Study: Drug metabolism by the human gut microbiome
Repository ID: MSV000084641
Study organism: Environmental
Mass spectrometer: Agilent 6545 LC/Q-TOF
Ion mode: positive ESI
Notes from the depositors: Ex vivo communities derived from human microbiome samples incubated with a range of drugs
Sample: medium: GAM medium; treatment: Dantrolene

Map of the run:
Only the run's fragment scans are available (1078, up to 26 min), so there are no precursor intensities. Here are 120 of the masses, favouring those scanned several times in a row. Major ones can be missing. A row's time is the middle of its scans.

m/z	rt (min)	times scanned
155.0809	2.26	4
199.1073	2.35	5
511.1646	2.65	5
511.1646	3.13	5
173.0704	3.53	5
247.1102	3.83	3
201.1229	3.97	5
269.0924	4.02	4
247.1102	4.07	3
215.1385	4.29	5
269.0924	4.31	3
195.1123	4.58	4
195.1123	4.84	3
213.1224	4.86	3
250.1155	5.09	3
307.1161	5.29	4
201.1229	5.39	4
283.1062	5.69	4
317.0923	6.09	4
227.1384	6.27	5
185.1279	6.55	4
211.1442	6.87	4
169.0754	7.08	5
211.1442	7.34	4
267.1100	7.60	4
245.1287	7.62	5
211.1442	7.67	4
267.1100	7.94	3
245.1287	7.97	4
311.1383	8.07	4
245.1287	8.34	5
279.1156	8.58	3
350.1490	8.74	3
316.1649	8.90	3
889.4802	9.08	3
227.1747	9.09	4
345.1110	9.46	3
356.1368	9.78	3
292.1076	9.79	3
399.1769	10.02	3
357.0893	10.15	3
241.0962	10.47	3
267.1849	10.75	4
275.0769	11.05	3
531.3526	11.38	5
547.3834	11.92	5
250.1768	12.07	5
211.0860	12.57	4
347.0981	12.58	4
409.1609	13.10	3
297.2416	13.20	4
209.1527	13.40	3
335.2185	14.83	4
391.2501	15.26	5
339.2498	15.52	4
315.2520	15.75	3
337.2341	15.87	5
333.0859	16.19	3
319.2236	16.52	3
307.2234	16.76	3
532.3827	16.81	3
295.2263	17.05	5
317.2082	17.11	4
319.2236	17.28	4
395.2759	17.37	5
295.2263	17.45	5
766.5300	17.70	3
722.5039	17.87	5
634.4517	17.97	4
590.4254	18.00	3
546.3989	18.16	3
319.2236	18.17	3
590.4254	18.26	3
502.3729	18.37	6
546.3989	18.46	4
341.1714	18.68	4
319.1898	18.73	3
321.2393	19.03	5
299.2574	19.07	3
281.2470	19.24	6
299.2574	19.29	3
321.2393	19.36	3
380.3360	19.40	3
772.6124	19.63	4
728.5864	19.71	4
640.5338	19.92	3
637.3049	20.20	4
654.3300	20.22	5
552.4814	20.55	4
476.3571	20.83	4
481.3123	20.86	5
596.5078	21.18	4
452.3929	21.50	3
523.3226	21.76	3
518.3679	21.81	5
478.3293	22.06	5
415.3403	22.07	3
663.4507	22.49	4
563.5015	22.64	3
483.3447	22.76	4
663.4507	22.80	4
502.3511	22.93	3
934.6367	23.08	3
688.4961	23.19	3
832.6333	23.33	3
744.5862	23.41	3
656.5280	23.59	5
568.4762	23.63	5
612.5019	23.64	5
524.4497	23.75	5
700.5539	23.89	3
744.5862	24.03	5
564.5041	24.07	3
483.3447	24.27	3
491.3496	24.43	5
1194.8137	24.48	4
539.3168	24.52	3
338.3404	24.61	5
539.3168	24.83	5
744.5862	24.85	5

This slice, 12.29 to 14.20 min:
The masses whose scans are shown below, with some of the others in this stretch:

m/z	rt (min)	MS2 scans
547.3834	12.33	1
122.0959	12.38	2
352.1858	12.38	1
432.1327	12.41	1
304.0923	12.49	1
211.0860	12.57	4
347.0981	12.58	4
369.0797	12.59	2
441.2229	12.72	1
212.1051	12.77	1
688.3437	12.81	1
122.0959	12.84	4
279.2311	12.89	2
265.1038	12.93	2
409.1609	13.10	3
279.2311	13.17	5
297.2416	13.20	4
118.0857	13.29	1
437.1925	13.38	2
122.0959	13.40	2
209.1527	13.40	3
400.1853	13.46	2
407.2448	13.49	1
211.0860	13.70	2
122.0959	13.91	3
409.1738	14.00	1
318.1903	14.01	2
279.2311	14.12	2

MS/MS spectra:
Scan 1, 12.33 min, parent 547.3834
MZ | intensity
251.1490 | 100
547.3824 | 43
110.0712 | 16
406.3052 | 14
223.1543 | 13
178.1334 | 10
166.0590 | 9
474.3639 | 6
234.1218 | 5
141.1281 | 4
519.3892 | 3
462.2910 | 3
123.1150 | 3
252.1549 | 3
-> Best ion formula, uncertain: C30H51N4O5+. (p = 0.88).
Peak assignments:
110.0712: C5H8N3+
141.1281: C9H17O+
166.0590: C7H8N3O2+
178.1334: C10H16N3+
234.1218: C12H16N3O2+
251.1490: C12H19N4O2+
474.3639: C28H48N3O3+ (loss of C2H3NO2)
547.3824: C30H51N4O5+ precursor

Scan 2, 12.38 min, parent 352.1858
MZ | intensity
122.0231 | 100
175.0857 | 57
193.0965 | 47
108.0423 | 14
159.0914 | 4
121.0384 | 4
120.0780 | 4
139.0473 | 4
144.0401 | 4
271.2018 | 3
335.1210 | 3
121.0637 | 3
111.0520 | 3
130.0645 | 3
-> Ion C17H26N3O5+, likely [M+H]+ of C17H25N3O5; structure open. (p = 0.71). Likely class: Carboxylic acids and derivatives.
Peak assignments:
121.0384: C6H5N2O+
122.0231: C6H4NO2+
159.0914: C10H11N2+
175.0857: C10H11N2O+
193.0965: C10H13N2O2+

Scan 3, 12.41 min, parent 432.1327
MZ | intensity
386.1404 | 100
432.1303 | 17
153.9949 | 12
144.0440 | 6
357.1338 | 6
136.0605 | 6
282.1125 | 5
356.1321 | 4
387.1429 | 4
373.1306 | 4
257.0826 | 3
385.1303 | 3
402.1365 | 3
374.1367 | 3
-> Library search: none. Formula candidates: C18H26NO9S+ 0.20.

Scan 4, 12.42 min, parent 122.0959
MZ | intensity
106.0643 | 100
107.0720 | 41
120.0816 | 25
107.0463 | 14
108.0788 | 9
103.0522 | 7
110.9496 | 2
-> Tentatively N,N-Dimethylaniline, CN(C)c1ccccc1 or a related isomer (C8H11N, [M+H]+). (p = 0.58). Likely class: Pyridines and derivatives.
Candidates for C8H11N [M+H]+, with the chance of each:
0.34 N,N-Dimethylaniline, CN(C)c1ccccc1
0.05 2,4,6-Trimethylpyridine, Cc1cc(C)nc(C)c1
0.61 none of these
Peak assignments:
106.0643: C7H8N+ (loss of CH4)

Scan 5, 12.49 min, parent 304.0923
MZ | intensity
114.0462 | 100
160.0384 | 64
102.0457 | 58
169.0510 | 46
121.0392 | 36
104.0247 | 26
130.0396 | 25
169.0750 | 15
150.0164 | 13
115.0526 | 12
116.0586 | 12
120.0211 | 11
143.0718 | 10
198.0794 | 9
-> Best ion formula, uncertain: C14H14N3O5+. (p = 0.59).
Peak assignments:
115.0526: C9H7+
121.0392: C6H5N2O+
130.0396: C7H4N3+
150.0164: C7H4NO3+
160.0384: C9H6NO2+
169.0750: C11H9N2+

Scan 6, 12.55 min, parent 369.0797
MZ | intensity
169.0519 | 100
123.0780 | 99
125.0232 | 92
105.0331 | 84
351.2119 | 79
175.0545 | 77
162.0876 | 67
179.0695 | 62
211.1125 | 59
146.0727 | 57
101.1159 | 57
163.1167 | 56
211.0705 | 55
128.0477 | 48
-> Best ion formula, uncertain: C15H14N4NaO6+. Another ion of the same compound would help confirm this.

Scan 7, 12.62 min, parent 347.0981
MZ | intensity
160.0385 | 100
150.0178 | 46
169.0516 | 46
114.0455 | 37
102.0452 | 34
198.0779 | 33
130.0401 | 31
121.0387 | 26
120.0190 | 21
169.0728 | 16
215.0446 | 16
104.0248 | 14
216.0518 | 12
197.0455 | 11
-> Ion C15H15N4O6+, likely [M+H]+ of C15H14N4O6; structure open. (p = 0.79).
Peak assignments:
121.0387: C6H5N2O+
130.0401: C7H4N3+
150.0178: C7H4NO3+
160.0385: C9H6NO2+
215.0446: C11H7N2O3+

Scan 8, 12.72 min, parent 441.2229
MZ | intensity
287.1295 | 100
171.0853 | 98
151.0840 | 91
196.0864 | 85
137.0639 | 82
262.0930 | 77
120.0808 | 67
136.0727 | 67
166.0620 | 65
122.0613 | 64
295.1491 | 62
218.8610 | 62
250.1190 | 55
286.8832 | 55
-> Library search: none. No confident formula. Small ions: 171.0853 C6H11N4O2+, 120.0808 C8H10N+.

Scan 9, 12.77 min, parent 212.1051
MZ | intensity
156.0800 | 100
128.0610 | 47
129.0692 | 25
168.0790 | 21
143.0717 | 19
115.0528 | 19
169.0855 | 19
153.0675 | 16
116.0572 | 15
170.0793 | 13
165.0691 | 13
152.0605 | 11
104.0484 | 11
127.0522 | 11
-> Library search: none. Formula candidates: C14H14NO+ 0.44. Small ions: 156.0800 C11H10N+, 129.0692 C10H9+.

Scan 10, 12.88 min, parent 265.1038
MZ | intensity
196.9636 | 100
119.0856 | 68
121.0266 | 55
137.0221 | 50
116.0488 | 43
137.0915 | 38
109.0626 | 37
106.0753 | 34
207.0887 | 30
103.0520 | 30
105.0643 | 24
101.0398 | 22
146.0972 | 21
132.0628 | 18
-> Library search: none. No confident formula. Neutral losses: C6H10O5 to 103.0520. Small ions: 119.0856 C9H11+, 116.0488 C8H6N+, 105.0643 C3H9N2O2+.

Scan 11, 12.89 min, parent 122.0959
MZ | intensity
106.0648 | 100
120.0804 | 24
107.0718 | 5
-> Tentatively N,N-Dimethylaniline, CN(C)c1ccccc1 or a related isomer (C8H11N, [M+H]+). (p = 0.57). Likely class: Pyridines and derivatives.
Candidates for C8H11N [M+H]+, with the chance of each:
0.33 N,N-Dimethylaniline, CN(C)c1ccccc1
0.05 2,4,6-Trimethylpyridine, Cc1cc(C)nc(C)c1
0.62 none of these
Peak assignments:
106.0648: C7H8N+ (loss of CH4)

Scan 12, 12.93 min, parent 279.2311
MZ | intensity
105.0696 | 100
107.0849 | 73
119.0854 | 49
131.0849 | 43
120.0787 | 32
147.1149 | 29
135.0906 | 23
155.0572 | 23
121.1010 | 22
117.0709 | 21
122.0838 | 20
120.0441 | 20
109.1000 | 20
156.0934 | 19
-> Best ion formula, uncertain: C18H31O2+. (p = 0.87).
Peak assignments:
105.0696: C8H9+
107.0849: C8H11+
109.1000: C8H13+
119.0854: C9H11+
121.1010: C9H13+
131.0849: C10H11+
147.1149: C11H15+

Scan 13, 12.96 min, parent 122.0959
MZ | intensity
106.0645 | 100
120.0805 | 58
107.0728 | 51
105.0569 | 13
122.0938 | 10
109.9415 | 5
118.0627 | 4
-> Tentatively N,N-Dimethylaniline, CN(C)c1ccccc1 or a related isomer (C8H11N, [M+H]+). (p = 0.58). Likely class: Pyridines and derivatives.
Candidates for C8H11N [M+H]+, with the chance of each:
0.34 N,N-Dimethylaniline, CN(C)c1ccccc1
0.05 2,4,6-Trimethylpyridine, Cc1cc(C)nc(C)c1
0.61 none of these
Peak assignments:
106.0645: C7H8N+ (loss of CH4)

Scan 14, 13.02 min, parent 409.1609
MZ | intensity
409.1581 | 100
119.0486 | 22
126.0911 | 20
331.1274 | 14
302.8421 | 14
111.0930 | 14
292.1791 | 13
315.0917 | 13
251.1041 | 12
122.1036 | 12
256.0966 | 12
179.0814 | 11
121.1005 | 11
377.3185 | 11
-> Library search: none. Formula candidates: C19H25N2O8+ 0.18. Small ions: 121.1005 C9H13+.

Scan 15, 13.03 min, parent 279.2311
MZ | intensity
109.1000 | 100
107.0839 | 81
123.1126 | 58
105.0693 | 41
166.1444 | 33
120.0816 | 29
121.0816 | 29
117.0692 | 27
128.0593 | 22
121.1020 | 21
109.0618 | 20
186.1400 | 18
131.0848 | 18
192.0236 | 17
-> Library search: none. No confident formula. Small ions: 121.1020 C9H13+, 105.0693 C8H9+.

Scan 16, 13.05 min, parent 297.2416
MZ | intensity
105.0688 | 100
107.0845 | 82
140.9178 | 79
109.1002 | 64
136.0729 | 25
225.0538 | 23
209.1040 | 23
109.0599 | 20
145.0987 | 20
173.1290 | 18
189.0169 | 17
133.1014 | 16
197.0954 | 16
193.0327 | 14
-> Best ion formula, uncertain: C18H33O3+. Some main peaks are unassigned, so the spectrum may be mixed.

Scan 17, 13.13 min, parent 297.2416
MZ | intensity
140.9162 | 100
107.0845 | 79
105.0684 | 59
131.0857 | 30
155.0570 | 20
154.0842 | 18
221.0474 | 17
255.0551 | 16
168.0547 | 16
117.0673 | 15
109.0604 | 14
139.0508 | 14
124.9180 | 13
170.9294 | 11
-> Best ion formula, uncertain: C18H33O3+. Some main peaks are unassigned, so the spectrum may be mixed.

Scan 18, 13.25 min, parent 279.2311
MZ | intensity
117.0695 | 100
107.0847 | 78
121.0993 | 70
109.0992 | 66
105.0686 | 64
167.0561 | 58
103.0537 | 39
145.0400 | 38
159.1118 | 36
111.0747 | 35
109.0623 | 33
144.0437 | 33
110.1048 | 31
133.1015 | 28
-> Composition C18H31O2+; not identified further. Some main peaks are unassigned, so the spectrum may be mixed.

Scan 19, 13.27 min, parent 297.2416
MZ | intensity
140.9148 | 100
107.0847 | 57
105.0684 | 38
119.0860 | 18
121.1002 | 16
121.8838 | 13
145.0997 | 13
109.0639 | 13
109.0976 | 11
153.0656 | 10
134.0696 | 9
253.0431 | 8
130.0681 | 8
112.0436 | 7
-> Ion C18H33O3+, likely [M+H]+ of C18H32O3; structure open. (p = 0.79).
Peak assignments:
105.0684: C8H9+
107.0847: C8H11+
109.0639: C7H9O+
119.0860: C9H11+
121.1002: C9H13+
145.0997: C11H13+

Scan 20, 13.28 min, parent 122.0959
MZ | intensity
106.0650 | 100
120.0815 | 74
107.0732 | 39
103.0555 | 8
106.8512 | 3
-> Tentatively N,N-Dimethylaniline, CN(C)c1ccccc1 or a related isomer (C8H11N, [M+H]+). (p = 0.58). Likely class: Pyridines and derivatives.
Candidates for C8H11N [M+H]+, with the chance of each:
0.34 N,N-Dimethylaniline, CN(C)c1ccccc1
0.05 2,4,6-Trimethylpyridine, Cc1cc(C)nc(C)c1
0.61 none of these
Peak assignments:
106.0650: C7H8N+ (loss of CH4)

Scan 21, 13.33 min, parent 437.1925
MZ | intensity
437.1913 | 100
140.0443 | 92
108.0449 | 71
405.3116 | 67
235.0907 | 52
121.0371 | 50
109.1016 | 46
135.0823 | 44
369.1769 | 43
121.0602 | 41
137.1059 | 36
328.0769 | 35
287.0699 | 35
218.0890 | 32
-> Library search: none. No confident formula. Small ions: 109.1016 C8H13+, 108.0449 C6H6NO+.

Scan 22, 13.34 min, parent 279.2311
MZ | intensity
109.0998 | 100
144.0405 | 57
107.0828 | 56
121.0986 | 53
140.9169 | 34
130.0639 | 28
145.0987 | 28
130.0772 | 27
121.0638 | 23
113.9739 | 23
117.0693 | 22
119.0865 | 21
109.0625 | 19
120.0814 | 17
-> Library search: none. No confident formula.

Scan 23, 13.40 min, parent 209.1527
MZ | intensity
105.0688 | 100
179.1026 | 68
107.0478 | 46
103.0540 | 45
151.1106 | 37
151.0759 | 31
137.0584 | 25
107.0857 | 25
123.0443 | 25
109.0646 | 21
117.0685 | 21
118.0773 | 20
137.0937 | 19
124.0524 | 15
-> Ion C13H21O2+, likely [M+H]+ of C13H20O2; structure open. (p = 0.95).
Peak assignments:
103.0540: C8H7+
105.0688: C8H9+
107.0478: C7H7O+
107.0857: C8H11+
109.0646: C7H9O+
123.0443: C7H7O2+ (loss of C6H14)
137.0584: C8H9O2+ (loss of C5H12)
151.0759: C9H11O2+ (loss of C4H10)
151.1106: C10H15O+ (loss of C3H6O)

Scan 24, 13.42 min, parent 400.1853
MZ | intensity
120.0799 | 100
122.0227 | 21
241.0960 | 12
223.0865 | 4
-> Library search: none. Formula candidates: C21H26N3O5+ 0.22.

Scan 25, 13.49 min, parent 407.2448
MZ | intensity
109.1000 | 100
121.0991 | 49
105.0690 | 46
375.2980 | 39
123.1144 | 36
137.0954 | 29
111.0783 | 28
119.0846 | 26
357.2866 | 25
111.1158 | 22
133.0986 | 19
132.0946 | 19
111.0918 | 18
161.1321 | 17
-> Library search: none. No confident formula. Small ions: 161.1321 C12H17+, 111.1158 C8H15+, 111.0918 C6H11N2+.

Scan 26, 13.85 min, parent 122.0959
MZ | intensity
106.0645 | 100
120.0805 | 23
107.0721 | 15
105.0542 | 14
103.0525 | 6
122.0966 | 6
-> Ion C8H12N+, likely [M+H]+ of C8H11N; structure open. (p = 0.97). Likely class: Pyridines and derivatives.
Candidates for C8H11N [M+H]+, with the chance of each:
0.12 2,4,6-Trimethylpyridine, Cc1cc(C)nc(C)c1
0.03 2,4,5-trimethylpyridine, Cc1cc(C)c(C)cn1
0.03 2,3,6-trimethylpyridine, Cc1ccc(C)c(C)n1
0.03 2,3,4-trimethylpyridine, Cc1ccnc(C)c1C
0.03 2,3,5-Trimethylpyridine, Cc1cnc(C)c(C)c1
0.76 none of these
Peak assignments:
106.0645: C7H8N+ (loss of CH4)
122.0966: C8H12N+ precursor

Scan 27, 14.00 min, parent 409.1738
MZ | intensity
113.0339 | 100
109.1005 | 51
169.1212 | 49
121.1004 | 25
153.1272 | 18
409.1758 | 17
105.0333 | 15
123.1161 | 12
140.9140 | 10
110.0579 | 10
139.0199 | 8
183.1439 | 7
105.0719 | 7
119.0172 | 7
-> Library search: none. No confident formula. Small ions: 123.1161 C9H15+, 121.1004 C9H13+, 109.1005 C8H13+.

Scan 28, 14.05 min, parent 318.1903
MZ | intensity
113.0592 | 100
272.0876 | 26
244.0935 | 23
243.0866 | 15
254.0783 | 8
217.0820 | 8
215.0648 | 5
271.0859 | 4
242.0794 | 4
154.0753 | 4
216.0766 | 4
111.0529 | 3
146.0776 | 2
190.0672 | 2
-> Ion C15H28NO6+, likely [M+NH4]+ of C15H24O6; structure open. (p = 0.72).
Candidates for C15H24O6 [M+NH4]+, with the chance of each:
0.06 2-[2-(2-prop-2-enoyloxypropoxy)propoxy]propyl prop-2-enoate, C=CC(=O)OCC(C)OCC(C)OCC(C)OC(=O)C=C
0.04 C=C(C)C(=O)OCCOCCCOCCOC(=O)C(=C)C
0.90 none of these
Peak assignments:
113.0592: C6H9O2+

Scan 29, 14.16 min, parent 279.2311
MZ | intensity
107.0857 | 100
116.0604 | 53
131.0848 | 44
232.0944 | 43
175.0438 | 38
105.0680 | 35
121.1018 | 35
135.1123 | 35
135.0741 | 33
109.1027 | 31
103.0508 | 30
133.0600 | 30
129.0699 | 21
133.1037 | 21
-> Best ion formula, uncertain: C18H31O2+. Some main peaks are unassigned, so the spectrum may be mixed.

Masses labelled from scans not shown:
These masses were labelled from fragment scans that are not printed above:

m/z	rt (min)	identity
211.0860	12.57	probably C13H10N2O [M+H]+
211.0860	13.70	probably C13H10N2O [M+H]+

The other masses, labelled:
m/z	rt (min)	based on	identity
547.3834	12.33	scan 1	tentatively C30H51N4O5+
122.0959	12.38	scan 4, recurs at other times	tentatively N,N-Dimethylaniline or an isomer, C8H11N [M+H]+, usually a lab contaminant (perhaps background, or a peak's tail)
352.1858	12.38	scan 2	probably C17H25N3O5 [M+H]+
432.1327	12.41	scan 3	no label
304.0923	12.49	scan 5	tentatively C14H14N3O5+
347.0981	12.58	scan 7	probably C15H14N4O6 [M+H]+
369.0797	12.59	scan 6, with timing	probably [M+Na]+ of the molecule that gives 347.0981 (C15H14N4O6)
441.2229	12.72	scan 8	no label
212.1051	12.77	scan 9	no label
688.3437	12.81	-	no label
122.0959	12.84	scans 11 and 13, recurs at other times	tentatively N,N-Dimethylaniline or an isomer, C8H11N [M+H]+, usually a lab contaminant (perhaps background, or a peak's tail)
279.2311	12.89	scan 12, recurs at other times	tentatively C18H31O2+ (perhaps background, or a peak's tail)
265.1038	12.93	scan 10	no label
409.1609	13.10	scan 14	no label
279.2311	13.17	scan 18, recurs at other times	probably C18H31O2+ (the spectrum may be mixed) (perhaps background, or a peak's tail)
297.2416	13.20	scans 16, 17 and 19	probably C18H32O3 [M+H]+
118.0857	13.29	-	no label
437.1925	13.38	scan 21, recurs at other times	no label (perhaps background, or a peak's tail)
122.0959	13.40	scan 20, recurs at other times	tentatively N,N-Dimethylaniline or an isomer, C8H11N [M+H]+, usually a lab contaminant (perhaps background, or a peak's tail)
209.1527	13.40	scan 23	probably C13H20O2 [M+H]+
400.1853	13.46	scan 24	no label
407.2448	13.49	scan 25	no label
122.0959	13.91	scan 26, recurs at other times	probably C8H11N [M+H]+ (perhaps background, or a peak's tail)
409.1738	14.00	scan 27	no label
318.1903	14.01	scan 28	probably C15H24O6 [M+NH4]+
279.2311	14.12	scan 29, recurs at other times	tentatively C18H31O2+ (the spectrum may be mixed) (perhaps background, or a peak's tail)

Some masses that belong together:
- At 12.58 min, 2 masses probably come from one molecule, C15H14N4O6: 347.0981 [M+H]+ and 369.0797 [M+Na]+.